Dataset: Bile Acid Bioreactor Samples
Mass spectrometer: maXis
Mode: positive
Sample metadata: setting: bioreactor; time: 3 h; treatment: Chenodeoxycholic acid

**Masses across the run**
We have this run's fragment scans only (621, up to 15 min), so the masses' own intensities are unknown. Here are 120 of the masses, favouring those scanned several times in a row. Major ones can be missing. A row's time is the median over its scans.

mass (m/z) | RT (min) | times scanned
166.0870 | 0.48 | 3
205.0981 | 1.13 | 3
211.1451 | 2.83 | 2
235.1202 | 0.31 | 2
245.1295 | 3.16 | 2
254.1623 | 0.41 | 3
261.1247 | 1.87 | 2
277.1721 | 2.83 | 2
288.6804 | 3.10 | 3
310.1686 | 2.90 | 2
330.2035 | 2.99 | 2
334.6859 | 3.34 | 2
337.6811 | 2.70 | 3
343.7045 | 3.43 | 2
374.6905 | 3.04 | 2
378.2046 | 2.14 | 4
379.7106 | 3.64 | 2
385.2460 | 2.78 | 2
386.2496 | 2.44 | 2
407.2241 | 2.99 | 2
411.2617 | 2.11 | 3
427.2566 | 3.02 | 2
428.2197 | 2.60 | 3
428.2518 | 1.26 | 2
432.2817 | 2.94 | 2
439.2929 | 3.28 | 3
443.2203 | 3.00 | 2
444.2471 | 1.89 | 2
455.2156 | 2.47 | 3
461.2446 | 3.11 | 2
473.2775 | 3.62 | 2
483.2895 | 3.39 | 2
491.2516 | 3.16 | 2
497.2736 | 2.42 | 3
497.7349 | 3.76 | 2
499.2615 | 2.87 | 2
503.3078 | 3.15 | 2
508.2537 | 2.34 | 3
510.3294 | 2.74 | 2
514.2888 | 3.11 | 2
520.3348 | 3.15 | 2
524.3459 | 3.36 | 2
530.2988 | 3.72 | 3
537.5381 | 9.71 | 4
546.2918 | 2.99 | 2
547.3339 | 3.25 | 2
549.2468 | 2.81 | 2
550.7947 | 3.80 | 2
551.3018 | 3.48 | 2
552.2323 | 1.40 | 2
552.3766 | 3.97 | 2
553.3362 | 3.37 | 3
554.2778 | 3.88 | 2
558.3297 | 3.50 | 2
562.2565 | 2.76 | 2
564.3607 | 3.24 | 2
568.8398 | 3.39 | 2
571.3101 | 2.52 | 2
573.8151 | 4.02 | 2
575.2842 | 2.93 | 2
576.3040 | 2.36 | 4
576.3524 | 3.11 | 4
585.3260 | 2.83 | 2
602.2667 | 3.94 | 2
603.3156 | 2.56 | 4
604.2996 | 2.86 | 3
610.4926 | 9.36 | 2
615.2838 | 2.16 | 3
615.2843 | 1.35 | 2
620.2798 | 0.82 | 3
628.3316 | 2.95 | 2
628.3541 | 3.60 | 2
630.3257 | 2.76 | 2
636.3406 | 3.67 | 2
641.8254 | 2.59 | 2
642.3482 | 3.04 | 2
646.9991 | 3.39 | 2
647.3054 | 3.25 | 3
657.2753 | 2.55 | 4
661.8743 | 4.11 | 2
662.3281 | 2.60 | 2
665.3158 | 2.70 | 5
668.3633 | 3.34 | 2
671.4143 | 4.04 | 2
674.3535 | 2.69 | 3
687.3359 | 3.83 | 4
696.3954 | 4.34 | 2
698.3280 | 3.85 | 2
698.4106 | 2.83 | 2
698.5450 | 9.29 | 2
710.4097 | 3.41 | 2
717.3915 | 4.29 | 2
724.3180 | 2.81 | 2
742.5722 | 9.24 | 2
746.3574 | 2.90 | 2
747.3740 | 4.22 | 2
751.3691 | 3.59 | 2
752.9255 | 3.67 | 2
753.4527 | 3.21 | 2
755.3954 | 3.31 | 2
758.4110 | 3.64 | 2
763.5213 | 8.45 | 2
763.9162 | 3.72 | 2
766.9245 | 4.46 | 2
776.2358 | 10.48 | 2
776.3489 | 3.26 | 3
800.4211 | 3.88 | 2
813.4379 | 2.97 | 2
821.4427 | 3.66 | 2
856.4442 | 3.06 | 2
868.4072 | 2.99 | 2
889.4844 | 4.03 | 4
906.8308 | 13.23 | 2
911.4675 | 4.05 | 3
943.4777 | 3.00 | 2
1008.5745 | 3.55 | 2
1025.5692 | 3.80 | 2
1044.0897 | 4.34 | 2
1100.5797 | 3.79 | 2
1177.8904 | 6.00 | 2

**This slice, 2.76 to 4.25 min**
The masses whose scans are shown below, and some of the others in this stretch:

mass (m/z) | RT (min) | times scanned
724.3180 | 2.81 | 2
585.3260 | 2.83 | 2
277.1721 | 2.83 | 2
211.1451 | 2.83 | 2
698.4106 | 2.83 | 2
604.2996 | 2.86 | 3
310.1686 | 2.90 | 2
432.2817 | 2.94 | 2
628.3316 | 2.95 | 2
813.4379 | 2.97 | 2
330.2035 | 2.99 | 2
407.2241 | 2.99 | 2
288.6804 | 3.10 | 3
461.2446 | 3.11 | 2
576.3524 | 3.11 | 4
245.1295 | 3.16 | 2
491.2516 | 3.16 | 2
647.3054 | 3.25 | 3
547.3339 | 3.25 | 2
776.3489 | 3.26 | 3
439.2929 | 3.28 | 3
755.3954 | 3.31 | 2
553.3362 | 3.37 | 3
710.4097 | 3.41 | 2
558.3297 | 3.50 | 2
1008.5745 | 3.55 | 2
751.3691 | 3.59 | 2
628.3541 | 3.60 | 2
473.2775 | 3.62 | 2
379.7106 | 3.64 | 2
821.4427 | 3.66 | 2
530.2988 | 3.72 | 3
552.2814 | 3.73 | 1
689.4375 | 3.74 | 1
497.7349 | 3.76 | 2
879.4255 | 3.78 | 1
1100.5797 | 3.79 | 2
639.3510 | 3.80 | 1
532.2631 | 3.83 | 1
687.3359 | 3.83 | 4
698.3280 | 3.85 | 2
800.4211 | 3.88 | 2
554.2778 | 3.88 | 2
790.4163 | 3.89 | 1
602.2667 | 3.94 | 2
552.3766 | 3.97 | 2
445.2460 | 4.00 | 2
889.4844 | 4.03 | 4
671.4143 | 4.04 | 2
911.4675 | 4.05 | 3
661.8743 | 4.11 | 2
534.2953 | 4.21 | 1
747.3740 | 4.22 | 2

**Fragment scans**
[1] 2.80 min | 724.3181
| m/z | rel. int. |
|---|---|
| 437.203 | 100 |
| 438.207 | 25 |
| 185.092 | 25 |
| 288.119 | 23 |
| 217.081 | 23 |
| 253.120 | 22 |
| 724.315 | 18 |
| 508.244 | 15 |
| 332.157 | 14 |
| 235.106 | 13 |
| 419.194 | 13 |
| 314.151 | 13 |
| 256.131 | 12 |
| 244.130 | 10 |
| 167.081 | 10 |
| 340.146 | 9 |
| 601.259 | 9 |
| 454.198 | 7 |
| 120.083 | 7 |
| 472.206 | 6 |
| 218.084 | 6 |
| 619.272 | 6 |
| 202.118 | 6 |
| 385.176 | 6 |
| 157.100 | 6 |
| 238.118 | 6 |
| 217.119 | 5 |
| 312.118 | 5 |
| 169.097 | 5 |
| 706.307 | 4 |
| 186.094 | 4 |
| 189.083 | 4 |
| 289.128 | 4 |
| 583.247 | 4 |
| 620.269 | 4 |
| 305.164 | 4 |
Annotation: Ion C31H46N7O13+, likely [M+H]+ of C31H45N7O13; structure open. (p = 0.90). Likely class: Polypeptides.
Peak formulas, by exact mass:
724.315 C31H46N7O13+ precursor
706.307 C31H44N7O12+ (loss of H2O)
619.272 C28H39N6O10+
238.118 C11H16N3O3+
202.118 C8H16N3O3+
185.092 C8H13N2O3+
169.097 C8H13N2O2+
167.081 C8H11N2O2+
157.100 C12H13+
120.083 C8H10N+
Chance of each structure for C31H45N7O13 [M+H]+:
CC(NC(=O)C(CCC(=O)O)NC(=O)C(N)CO)C(=O)N1CCCC1C(=O)NC(CO)C(=O)NC(Cc1ccccc1)C(=O)NC(CO)C(=O)O (in silico) 16%
CC(NC(=O)C(CO)NC(=O)C(N)CCC(=O)O)C(=O)N1CCCC1C(=O)NC(CO)C(=O)NC(Cc1ccccc1)C(=O)NC(CO)C(=O)O (in silico) 4%
not listed 80%

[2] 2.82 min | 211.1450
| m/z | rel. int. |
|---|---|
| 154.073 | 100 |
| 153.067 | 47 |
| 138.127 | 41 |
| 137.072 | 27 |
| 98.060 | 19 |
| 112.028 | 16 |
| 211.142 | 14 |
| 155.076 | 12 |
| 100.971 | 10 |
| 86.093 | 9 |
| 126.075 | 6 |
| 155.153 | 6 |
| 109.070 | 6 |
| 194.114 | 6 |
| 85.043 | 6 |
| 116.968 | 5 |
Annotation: [M+H]+ of C11H18N2O2; probably Cyclo(proline-leucine), CC(C)CC1NC(=O)C2CCCN2C1=O or a near isomer. (p = 0.70). Likely class: Carboxylic acids and derivatives.
Peak formulas, by exact mass:
211.142 C11H19N2O2+ precursor
155.153 C9H19N2+ (loss of C2O2)
153.067 C7H9N2O2+ (loss of C4H10)
138.127 C9H16N+ (loss of C2H3NO2)
137.072 C7H9N2O+ (loss of C4H10O)
98.060 C5H8NO+

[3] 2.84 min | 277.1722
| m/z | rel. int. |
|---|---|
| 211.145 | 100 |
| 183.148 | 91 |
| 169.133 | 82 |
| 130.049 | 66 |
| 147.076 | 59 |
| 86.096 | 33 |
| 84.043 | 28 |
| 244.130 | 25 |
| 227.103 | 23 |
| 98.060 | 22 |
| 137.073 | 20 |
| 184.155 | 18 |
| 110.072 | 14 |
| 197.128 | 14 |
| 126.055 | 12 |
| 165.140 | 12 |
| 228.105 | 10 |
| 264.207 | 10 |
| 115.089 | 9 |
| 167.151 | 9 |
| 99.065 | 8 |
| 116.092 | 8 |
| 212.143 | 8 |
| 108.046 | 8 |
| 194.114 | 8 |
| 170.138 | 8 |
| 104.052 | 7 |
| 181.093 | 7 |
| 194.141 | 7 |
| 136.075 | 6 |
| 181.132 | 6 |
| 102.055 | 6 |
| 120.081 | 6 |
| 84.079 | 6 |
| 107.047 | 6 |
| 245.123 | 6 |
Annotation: Fragments with one fitting formula: 165.140 C10H17N2+, 102.055 C4H8NO2+, 86.096 C5H12N+, 84.079 C5H10N+.

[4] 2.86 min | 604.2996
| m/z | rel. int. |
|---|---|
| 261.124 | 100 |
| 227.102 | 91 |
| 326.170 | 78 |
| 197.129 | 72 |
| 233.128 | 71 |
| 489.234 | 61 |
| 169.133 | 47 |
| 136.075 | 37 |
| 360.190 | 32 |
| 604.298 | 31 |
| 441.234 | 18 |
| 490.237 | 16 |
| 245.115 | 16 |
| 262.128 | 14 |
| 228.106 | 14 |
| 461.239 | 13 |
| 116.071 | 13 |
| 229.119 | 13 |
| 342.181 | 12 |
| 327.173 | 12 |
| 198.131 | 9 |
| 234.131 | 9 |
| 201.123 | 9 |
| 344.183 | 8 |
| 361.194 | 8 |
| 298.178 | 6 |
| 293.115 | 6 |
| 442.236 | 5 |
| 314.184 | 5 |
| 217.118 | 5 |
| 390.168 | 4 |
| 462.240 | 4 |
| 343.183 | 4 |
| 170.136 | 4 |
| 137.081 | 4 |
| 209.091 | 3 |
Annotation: [M+H]+ of C29H41N5O9; probably beta-casochemotide-1, CC(C)C(NC(=O)C1CCCN1C(=O)C(N)Cc1ccc(O)cc1)C(=O)NC(CCC(=O)O)C(=O)N1CCCC1C(=O)O or a near isomer. (p = 0.74). Likely class: Polypeptides.
Peak formulas, by exact mass:
604.298 C29H42N5O9+ precursor
489.234 C24H33N4O7+
390.168 C19H24N3O6+
261.124 C14H17N2O3+
233.128 C13H17N2O2+
229.119 C10H17N2O4+
227.102 C10H15N2O4+
217.118 C9H17N2O4+
201.123 C9H17N2O3+
197.129 C10H17N2O2+
169.133 C9H17N2O+
136.075 C8H10NO+
116.071 C5H10NO2+

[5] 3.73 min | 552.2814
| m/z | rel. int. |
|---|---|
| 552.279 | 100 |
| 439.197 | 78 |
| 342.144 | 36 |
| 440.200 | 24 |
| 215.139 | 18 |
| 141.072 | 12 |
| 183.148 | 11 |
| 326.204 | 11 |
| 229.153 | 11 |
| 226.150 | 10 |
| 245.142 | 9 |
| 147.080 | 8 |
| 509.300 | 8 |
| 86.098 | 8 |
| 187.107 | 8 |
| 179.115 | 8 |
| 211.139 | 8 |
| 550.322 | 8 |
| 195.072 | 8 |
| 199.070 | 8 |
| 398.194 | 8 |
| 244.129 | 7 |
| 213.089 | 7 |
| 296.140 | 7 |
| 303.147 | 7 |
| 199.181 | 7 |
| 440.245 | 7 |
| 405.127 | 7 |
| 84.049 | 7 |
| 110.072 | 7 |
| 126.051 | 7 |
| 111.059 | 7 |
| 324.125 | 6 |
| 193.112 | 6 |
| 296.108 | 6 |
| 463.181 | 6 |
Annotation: Ion C27H39N5NaO6+, likely [M+Na]+ of C27H39N5O6; structure open. This scan alone may not settle the call. (p = 0.90).
Peak formulas, by exact mass:
552.279 C27H39N5NaO6+ precursor
463.181 C24H28N2NaO6+ (loss of C3H11N3)
405.127 C22H22NaO6+
245.142 C13H17N4O+
211.139 C6H19N4O4+
199.181 C11H23N2O+
147.080 C10H11O+
141.072 C11H9+
110.072 C5H8N3+
86.098 C5H12N+
Chance of each structure for C27H39N5O6 [M+Na]+:
CCC(C)C(NC(=O)C1CCCN1C(=O)C(Cc1ccccc1)NC(=O)C1CCCN1C(=O)CN)C(=O)O 39%
CC(C)CC(NC(=O)C1CCCN1C(=O)C(Cc1ccccc1)NC(=O)C1CCCN1C(=O)CN)C(=O)O 9%
not listed 52%

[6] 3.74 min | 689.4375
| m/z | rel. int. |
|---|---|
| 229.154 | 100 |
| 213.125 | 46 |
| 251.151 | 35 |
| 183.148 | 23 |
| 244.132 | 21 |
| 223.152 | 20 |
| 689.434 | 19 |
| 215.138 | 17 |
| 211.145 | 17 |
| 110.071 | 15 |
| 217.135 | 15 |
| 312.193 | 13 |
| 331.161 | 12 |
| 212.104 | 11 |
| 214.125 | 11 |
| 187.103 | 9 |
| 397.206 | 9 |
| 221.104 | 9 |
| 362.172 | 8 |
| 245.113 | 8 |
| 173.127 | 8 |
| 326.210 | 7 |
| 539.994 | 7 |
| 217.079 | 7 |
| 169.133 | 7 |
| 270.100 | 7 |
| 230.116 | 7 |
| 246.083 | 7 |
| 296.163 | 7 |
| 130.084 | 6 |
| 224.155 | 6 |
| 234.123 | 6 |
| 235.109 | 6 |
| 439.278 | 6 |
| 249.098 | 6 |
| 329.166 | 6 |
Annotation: Best ion formula, uncertain: C34H57N8O7+. This scan alone may not settle the call. (p = 0.72).
Peak formulas, by exact mass:
689.434 C34H57N8O7+ precursor
246.083 C7H12N5O5+
235.109 C12H15N2O3+
234.123 C12H16N3O2+
217.135 C13H17N2O+
212.104 C9H14N3O3+
211.145 C11H19N2O2+
183.148 C10H19N2O+
169.133 C9H17N2O+
110.071 C5H8N3+

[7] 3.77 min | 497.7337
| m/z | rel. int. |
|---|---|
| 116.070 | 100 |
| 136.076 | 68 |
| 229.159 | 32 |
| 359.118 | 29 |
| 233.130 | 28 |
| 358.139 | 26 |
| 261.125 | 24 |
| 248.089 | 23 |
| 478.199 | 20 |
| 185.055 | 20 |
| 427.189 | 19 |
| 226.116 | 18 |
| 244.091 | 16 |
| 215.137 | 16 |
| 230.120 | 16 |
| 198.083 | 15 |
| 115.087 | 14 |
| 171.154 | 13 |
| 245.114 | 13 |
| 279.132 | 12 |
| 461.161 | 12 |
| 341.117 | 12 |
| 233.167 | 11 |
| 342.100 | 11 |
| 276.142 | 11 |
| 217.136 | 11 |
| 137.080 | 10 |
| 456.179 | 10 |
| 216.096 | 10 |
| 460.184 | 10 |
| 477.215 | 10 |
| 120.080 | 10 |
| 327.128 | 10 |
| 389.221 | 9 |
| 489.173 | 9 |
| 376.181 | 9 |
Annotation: Fragments with one fitting formula: 116.070 C5H10NO2+, 115.087 C5H11N2O+.

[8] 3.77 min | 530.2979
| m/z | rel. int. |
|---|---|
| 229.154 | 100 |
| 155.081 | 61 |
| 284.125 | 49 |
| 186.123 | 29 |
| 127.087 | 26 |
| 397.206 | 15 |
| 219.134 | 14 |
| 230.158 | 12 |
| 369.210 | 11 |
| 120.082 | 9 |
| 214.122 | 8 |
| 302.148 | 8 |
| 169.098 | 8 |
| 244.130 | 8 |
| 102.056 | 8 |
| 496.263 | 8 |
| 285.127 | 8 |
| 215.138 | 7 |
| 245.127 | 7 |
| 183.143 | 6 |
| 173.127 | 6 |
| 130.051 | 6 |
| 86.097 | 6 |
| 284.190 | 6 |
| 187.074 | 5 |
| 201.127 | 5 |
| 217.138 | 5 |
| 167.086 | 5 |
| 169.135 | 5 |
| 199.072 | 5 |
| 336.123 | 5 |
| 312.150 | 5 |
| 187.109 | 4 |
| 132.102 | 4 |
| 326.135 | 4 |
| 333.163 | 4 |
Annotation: Comes out with scan 5, and the two masses fit one molecule, C27H39N5O6, as [M+Na]+ there and [M+H]+ here. Tentatively CCC(C)C(NC(=O)C1CCCN1C(=O)C(Cc1ccccc1)NC(=O)C1CCCN1C(=O)CN)C(=O)O or a related isomer (C27H39N5O6, [M+H]+). (p = 0.51).
Peak formulas, by exact mass:
244.130 C10H18N3O4+
229.154 C11H21N2O3+
219.134 C9H19N2O4+
215.138 C10H19N2O3+
214.122 C14H16NO+
201.127 C14H17O+
199.072 C8H11N2O4+
187.109 C8H15N2O3+
187.074 C12H11O2+
186.123 C8H16N3O2+
169.135 C9H17N2O+
169.098 C8H13N2O2+
167.086 C13H11+
155.081 C7H11N2O2+
132.102 C6H14NO2+
130.051 C5H8NO3+
127.087 C6H11N2O+
120.082 C8H10N+
102.056 C4H8NO2+
86.097 C5H12N+
Chance of each structure for C27H39N5O6 [M+H]+:
CCC(C)C(NC(=O)C1CCCN1C(=O)C(Cc1ccccc1)NC(=O)C1CCCN1C(=O)CN)C(=O)O 29%
CC(C)CC(NC(=O)C1CCCN1C(=O)C(Cc1ccccc1)NC(=O)C1CCCN1C(=O)CN)C(=O)O 17%
not listed 54%

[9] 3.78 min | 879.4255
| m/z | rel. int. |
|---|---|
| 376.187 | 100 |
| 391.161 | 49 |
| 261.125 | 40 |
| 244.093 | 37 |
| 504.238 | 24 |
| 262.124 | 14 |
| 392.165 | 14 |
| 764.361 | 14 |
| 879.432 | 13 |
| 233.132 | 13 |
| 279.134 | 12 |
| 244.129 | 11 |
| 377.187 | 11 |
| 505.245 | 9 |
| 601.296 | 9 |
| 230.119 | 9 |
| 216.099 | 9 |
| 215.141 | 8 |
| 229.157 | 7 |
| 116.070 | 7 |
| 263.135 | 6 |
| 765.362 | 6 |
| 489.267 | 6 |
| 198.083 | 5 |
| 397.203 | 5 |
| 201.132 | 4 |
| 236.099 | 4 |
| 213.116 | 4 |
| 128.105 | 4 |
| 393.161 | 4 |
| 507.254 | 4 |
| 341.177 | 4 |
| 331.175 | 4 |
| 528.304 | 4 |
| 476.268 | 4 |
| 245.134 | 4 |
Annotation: Ion C43H59N8O12+, likely [M+H]+ of C43H58N8O12; structure open. (p = 0.90).
Peak formulas, by exact mass:
879.432 C43H59N8O12+ precursor
236.099 C6H14N5O5+
233.132 C18H17+
229.157 C16H21O+
116.070 C5H10NO2+

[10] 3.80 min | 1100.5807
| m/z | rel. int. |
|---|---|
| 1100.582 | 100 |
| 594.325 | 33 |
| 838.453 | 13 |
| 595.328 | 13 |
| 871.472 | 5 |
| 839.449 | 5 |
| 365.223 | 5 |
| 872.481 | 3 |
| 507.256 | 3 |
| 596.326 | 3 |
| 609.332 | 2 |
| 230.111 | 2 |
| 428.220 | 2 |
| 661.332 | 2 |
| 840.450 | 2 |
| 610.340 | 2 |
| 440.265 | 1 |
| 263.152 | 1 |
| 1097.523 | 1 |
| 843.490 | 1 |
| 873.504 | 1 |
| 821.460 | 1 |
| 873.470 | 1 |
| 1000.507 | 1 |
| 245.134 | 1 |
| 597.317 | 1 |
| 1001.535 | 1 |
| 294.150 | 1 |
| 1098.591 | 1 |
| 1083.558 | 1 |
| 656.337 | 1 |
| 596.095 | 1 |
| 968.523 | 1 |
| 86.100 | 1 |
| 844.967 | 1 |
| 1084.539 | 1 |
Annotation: The ion is C55H78N11O13+. This scan alone may not settle the call.

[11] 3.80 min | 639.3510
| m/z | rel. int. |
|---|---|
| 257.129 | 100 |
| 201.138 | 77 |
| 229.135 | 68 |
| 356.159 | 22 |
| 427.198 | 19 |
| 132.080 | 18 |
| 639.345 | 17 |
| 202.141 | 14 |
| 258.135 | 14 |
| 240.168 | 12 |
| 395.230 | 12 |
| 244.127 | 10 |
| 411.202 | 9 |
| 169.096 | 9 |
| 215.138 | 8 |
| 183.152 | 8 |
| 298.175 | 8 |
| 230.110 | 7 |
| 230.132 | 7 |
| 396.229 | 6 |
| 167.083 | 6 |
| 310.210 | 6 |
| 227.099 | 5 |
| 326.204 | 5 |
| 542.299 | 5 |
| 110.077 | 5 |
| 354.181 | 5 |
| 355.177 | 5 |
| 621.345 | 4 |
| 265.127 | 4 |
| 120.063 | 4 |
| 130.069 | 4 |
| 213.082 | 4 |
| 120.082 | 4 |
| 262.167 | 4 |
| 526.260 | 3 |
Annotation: Ion C33H47N6O7+, likely [M+H]+ of C33H46N6O7; structure open. (p = 0.77).
Peak formulas, by exact mass:
639.345 C33H47N6O7+ precursor
621.345 C33H45N6O6+ (loss of H2O)
542.299 C28H40N5O6+ (loss of C5H7NO)
257.129 C15H17N2O2+
229.135 C14H17N2O+
227.099 C5H15N4O6+
215.138 C10H19N2O3+
213.082 C4H13N4O6+
201.138 C13H17N2+
169.096 C8H13N2O2+
167.083 C8H11N2O2+
132.080 C9H10N+
120.082 C8H10N+

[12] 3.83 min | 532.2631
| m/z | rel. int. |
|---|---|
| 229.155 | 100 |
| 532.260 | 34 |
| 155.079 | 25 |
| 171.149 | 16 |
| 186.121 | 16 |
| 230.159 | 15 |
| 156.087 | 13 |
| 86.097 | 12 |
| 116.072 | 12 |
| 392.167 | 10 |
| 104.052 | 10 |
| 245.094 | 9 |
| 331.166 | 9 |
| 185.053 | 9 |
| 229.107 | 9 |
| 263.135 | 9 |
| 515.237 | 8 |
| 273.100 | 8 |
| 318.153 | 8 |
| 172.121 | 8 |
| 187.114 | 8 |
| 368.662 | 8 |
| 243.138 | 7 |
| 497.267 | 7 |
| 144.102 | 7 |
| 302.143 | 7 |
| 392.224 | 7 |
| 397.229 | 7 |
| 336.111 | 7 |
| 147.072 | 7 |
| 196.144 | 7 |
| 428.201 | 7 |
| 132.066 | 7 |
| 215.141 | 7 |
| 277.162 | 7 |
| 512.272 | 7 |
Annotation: Fragments with one fitting formula: 116.072 C5H10NO2+, 86.097 C5H12N+.

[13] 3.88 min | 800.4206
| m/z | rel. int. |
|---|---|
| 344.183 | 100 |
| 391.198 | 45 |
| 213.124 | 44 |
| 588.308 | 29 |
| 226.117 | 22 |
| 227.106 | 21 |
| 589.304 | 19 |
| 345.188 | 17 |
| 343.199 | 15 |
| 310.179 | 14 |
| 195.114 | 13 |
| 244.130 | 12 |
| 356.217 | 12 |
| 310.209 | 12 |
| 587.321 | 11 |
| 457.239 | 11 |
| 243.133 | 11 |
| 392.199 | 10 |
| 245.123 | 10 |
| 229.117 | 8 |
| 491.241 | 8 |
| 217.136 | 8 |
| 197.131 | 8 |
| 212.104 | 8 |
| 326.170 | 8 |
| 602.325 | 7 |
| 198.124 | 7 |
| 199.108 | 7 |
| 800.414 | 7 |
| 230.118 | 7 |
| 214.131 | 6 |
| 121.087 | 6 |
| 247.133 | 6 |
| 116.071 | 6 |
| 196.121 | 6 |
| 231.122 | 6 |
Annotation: Ion C39H58N7O11+, likely [M+H]+ of C39H57N7O11; structure open. (p = 0.86). Likely class: Carboxylic acids and derivatives. This scan alone may not settle the call.
Peak formulas, by exact mass:
800.414 C39H58N7O11+ precursor
217.136 C13H17N2O+
214.131 C8H16N5O2+
213.124 C10H17N2O3+
212.104 C9H14N3O3+
199.108 C9H15N2O3+
198.124 C9H16N3O2+
195.114 C10H15N2O2+
121.087 C5H13O3+
116.071 C5H10NO2+

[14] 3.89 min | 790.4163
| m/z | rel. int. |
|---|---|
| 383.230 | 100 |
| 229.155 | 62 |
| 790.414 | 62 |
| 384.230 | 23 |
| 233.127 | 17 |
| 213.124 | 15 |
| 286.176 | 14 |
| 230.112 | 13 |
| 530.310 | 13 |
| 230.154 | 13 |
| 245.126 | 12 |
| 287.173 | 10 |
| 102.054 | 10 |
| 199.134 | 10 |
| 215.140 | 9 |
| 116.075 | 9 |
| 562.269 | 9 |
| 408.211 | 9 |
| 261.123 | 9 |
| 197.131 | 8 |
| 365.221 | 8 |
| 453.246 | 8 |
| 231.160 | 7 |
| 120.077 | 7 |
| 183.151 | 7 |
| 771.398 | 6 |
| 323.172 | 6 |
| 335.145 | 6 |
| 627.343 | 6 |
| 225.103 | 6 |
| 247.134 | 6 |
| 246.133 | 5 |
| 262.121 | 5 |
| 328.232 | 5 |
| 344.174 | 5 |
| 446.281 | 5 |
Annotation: [M+H]+ of C41H55N7O9; probably CCC(C)C(NC(=O)C1CCCN1C(=O)CNC(=O)C1CCCN1C(=O)C(Cc1ccccc1)NC(=O)C1CCCN1C(=O)C(N)Cc1ccc(O)cc1)C(=O)O or a near isomer. (p = 0.70).
Peak formulas, by exact mass:
790.414 C41H56N7O9+ precursor
562.269 C30H36N5O6+
261.123 C14H17N2O3+
247.134 C15H19O3+
230.154 C15H20NO+
229.155 C11H21N2O3+
225.103 C14H13N2O+
215.140 C10H19N2O3+
213.124 C10H17N2O3+
199.134 C11H19O3+
197.131 C15H17+
183.151 C10H19N2O+
120.077 C3H10N3O2+
102.054 C4H8NO2+

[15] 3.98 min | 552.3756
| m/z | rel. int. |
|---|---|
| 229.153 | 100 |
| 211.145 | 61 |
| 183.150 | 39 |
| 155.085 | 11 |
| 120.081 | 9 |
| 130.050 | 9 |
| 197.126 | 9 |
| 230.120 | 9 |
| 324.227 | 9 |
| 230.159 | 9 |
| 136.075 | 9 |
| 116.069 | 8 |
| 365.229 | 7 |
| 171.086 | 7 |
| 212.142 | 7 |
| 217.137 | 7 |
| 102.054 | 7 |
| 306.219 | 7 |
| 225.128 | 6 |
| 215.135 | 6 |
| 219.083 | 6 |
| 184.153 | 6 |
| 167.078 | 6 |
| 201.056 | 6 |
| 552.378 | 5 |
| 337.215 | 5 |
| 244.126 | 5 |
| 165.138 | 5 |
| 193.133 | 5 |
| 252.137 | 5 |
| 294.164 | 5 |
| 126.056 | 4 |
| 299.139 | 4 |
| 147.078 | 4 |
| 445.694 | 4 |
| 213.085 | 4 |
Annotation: Ion C28H50N5O6+, likely [M+H]+ of C28H49N5O6; structure open. (p = 0.86).
Peak formulas, by exact mass:
552.378 C28H50N5O6+ precursor
365.229 C21H33O5+
337.215 C18H29N2O4+
306.219 C17H28N3O2+
299.139 C17H19N2O3+
294.164 C11H24N3O6+
244.126 C5H18N5O6+
230.120 C14H16NO2+
229.153 C11H21N2O3+
225.128 C16H17O+
219.083 C16H11O+
211.145 C11H19N2O2+
201.056 C12H9O3+
197.126 C5H17N4O4+
193.133 C11H17N2O+
183.150 C10H19N2O+
171.086 C6H11N4O2+
165.138 C10H17N2+
155.085 C12H11+
147.078 C5H11N2O3+
136.075 C8H10NO+
130.050 C5H8NO3+
126.056 C6H8NO2+
120.081 C8H10N+
102.054 C4H8NO2+
Chance of each structure for C28H49N5O6 [M+H]+:
CCC(C)C(N)C(=O)N1CCCC1C(=O)NC(C(=O)N1CCCC1C(=O)NC(C(=O)O)C(C)CC)C(C)CC (in silico) 16%
CC(C)CC(N)C(=O)N1CCCC1C(=O)NC(CC(C)C)C(=O)N1CCCC1C(=O)NC(CC(C)C)C(=O)O 5%
not listed 79%

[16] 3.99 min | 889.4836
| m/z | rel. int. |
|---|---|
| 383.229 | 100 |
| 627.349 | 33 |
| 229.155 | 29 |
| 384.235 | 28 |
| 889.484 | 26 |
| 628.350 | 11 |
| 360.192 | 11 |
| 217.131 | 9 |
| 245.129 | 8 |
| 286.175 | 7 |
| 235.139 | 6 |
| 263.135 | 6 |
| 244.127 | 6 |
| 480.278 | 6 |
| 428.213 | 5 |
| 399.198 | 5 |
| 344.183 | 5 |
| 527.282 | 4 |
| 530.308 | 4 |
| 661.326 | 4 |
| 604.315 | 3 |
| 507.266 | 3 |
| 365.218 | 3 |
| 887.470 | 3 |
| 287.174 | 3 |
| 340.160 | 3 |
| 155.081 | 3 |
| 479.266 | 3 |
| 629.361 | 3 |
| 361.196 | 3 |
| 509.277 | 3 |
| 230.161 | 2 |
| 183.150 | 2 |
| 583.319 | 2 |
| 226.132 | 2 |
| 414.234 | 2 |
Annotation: Tentatively CCC(C)C(NC(=O)C1CCCN1C(=O)CNC(=O)C1CCCN1C(=O)C(Cc1ccccc1)NC(=O)C1CCCN1C(=O)C(Cc1ccc(O)cc1)NC(=O)C(N)C(C)C)C(=O)O or a related isomer (C46H64N8O10, [M+H]+). (p = 0.51). Likely class: Carboxylic acids and derivatives.
Chance of each structure for C46H64N8O10 [M+H]+:
CCC(C)C(NC(=O)C1CCCN1C(=O)CNC(=O)C1CCCN1C(=O)C(Cc1ccccc1)NC(=O)C1CCCN1C(=O)C(Cc1ccc(O)cc1)NC(=O)C(N)C(C)C)C(=O)O 38%
not listed 62%

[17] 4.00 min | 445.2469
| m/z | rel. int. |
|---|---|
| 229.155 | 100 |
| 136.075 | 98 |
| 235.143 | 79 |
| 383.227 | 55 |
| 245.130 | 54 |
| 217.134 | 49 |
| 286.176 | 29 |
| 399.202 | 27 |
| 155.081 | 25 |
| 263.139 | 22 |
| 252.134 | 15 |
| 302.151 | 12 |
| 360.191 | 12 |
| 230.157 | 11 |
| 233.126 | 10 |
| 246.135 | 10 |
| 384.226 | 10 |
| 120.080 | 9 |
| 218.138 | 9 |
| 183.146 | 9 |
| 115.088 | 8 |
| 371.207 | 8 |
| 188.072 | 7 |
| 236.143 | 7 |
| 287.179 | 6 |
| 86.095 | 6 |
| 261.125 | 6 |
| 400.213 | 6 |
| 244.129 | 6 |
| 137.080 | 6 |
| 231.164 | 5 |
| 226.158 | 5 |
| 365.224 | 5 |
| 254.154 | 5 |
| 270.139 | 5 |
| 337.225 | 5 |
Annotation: Losses from the precursor: C2H6O to 399.202. Fragments with one fitting formula: 115.088 C5H11N2O+, 86.095 C5H12N+.

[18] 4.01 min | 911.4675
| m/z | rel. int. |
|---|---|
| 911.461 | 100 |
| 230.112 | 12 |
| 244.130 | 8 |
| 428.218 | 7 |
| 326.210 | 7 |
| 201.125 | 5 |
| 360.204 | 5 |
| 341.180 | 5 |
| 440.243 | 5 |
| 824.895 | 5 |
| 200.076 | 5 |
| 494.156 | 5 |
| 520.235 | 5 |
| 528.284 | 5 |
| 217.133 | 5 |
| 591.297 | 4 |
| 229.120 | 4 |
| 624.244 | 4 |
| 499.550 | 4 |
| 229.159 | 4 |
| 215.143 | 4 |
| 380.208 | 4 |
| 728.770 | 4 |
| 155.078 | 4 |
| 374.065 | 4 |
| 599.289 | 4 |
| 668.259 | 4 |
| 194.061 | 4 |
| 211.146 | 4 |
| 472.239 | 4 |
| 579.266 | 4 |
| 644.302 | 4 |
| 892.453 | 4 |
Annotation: Appears at about the same time as scan 16, and together they fit one molecule, C46H64N8O10, as [M+H]+ there and [M+Na]+ here. Tentatively CCC(C)C(NC(=O)C1CCCN1C(=O)CNC(=O)C1CCCN1C(=O)C(Cc1ccccc1)NC(=O)C1CCCN1C(=O)C(Cc1ccc(O)cc1)NC(=O)C(N)C(C)C)C(=O)O or a related isomer (C46H64N8O10, [M+Na]+). (p = 0.51). Likely class: Carboxylic acids and derivatives. This ion alone may not settle the call.
Peak formulas, by exact mass:
911.461 C46H64N8NaO10+ precursor
215.143 C15H19O+

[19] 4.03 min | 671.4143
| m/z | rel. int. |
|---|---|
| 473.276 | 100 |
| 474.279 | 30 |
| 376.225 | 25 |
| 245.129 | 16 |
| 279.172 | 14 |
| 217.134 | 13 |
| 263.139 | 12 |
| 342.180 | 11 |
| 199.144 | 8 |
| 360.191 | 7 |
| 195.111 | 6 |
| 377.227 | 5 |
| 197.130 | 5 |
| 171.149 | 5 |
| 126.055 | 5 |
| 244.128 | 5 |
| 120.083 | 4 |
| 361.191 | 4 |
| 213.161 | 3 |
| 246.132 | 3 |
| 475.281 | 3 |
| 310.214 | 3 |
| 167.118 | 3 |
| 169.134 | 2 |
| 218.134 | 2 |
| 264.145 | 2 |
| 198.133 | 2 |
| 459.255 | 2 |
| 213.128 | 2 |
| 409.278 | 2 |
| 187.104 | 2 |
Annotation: Tentatively CC(C)CC(NC(=O)C(Cc1ccccc1)NC(=O)C1CCCN1C(=O)C1CCCN1C(=O)C(NC(=O)C(N)C(C)C)C(C)C)C(=O)O or a related isomer (C35H54N6O7, [M+H]+). (p = 0.57). Likely class: Polypeptides.
Peak formulas, by exact mass:
263.139 C14H19N2O3+
245.129 C14H17N2O2+
244.128 C10H18N3O4+
217.134 C13H17N2O+
199.144 C10H19N2O2+
197.130 C10H17N2O2+
171.149 C9H19N2O+
126.055 C6H8NO2+
120.083 C8H10N+

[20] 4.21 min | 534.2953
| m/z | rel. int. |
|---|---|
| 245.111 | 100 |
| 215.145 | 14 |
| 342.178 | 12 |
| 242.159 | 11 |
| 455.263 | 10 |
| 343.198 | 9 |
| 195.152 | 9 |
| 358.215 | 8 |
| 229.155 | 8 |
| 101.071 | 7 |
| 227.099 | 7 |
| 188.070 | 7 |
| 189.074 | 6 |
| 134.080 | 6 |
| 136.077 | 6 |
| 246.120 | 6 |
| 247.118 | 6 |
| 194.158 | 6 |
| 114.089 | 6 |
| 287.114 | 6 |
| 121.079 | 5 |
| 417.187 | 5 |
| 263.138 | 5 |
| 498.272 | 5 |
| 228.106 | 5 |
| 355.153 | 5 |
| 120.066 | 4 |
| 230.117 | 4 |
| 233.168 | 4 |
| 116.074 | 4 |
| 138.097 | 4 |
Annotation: Fragments with one fitting formula: 134.080 C5H12NO3+, 101.071 C4H9N2O+.

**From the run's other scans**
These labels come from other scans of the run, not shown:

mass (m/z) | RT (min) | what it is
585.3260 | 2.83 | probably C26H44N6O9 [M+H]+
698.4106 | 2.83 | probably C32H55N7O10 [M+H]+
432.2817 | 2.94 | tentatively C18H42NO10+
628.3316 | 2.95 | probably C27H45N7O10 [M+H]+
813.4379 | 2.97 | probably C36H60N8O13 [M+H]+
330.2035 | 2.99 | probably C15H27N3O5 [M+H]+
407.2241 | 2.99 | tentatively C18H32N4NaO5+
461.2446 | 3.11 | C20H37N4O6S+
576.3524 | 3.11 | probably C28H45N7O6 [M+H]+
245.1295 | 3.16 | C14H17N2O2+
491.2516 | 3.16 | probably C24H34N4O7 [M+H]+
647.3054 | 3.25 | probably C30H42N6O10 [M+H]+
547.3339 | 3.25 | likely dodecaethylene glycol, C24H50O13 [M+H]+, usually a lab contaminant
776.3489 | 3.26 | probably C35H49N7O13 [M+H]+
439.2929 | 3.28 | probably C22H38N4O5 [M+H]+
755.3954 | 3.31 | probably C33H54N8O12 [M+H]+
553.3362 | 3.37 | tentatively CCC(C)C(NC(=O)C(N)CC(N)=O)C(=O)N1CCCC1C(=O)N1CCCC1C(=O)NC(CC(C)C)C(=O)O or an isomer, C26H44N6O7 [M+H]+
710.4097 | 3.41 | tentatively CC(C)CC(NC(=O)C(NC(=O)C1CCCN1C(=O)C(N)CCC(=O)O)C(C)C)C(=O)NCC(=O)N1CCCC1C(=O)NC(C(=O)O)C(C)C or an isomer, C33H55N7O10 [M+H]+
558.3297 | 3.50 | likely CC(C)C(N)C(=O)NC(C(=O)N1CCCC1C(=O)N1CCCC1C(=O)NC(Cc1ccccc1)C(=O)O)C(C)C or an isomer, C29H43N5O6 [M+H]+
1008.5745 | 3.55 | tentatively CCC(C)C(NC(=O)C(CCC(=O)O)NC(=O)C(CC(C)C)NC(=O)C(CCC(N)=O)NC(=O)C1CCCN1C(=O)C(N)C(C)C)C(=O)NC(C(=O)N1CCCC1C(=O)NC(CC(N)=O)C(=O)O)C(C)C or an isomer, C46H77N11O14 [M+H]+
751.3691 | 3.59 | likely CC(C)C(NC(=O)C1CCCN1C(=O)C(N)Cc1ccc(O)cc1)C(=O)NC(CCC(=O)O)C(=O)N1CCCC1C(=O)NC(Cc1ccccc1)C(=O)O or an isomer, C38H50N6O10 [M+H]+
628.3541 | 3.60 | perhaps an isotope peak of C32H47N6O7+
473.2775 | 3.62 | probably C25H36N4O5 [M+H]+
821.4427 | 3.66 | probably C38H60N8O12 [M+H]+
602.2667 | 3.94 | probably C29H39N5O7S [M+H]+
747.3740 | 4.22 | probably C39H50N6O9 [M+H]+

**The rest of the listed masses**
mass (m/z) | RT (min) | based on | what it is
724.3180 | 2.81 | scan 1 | probably C31H45N7O13 [M+H]+
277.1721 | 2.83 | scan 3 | not assigned
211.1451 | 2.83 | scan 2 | likely Cyclo(proline-leucine) or an isomer, C11H18N2O2 [M+H]+
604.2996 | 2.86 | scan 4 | likely beta-casochemotide-1 or an isomer, C29H41N5O9 [M+H]+
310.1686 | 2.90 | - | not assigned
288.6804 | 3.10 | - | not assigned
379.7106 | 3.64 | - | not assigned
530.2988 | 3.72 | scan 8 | tentatively CCC(C)C(NC(=O)C1CCCN1C(=O)C(Cc1ccccc1)NC(=O)C1CCCN1C(=O)CN)C(=O)O or an isomer, C27H39N5O6 [M+H]+
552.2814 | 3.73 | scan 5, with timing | probably [M+Na]+ of the molecule that gives 530.2988 (C27H39N5O6)
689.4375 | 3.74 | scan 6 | tentatively C34H57N8O7+
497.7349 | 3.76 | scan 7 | not assigned
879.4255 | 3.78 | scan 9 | probably C43H58N8O12 [M+H]+
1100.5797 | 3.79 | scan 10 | probably C55H78N11O13+
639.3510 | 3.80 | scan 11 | probably C33H46N6O7 [M+H]+
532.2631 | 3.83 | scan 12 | not assigned
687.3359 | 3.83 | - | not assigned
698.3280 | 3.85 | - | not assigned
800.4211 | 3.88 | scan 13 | probably C39H57N7O11 [M+H]+
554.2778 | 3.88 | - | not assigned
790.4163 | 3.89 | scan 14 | likely CCC(C)C(NC(=O)C1CCCN1C(=O)CNC(=O)C1CCCN1C(=O)C(Cc1ccccc1)NC(=O)C1CCCN1C(=O)C(N)Cc1ccc(O)cc1)C(=O)O or an isomer, C41H55N7O9 [M+H]+
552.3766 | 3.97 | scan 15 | probably C28H49N5O6 [M+H]+
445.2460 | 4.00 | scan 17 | not assigned
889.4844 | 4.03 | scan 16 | tentatively CCC(C)C(NC(=O)C1CCCN1C(=O)CNC(=O)C1CCCN1C(=O)C(Cc1ccccc1)NC(=O)C1CCCN1C(=O)C(Cc1ccc(O)cc1)NC(=O)C(N)C(C)C)C(=O)O or an isomer, C46H64N8O10 [M+H]+
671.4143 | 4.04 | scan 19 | tentatively CC(C)CC(NC(=O)C(Cc1ccccc1)NC(=O)C1CCCN1C(=O)C1CCCN1C(=O)C(NC(=O)C(N)C(C)C)C(C)C)C(=O)O or an isomer, C35H54N6O7 [M+H]+
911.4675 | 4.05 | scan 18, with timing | probably [M+Na]+ of the molecule that gives 889.4844 (C46H64N8O10)
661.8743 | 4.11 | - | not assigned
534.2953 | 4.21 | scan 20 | not assigned

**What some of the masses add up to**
- At 3.72 min, 2 masses probably come from one molecule, tentatively CCC(C)C(NC(=O)C1CCCN1C(=O)C(Cc1ccccc1)NC(=O)C1CCCN1C(=O)CN)C(=O)O or an isomer (C27H39N5O6): 530.2988 [M+H]+ and 552.2814 [M+Na]+.
- At 4.03 min, 2 masses probably come from one molecule, tentatively CCC(C)C(NC(=O)C1CCCN1C(=O)CNC(=O)C1CCCN1C(=O)C(Cc1ccccc1)NC(=O)C1CCCN1C(=O)C(Cc1ccc(O)cc1)NC(=O)C(N)C(C)C)C(=O)O or an isomer (C46H64N8O10): 889.4844 [M+H]+ and 911.4675 [M+Na]+.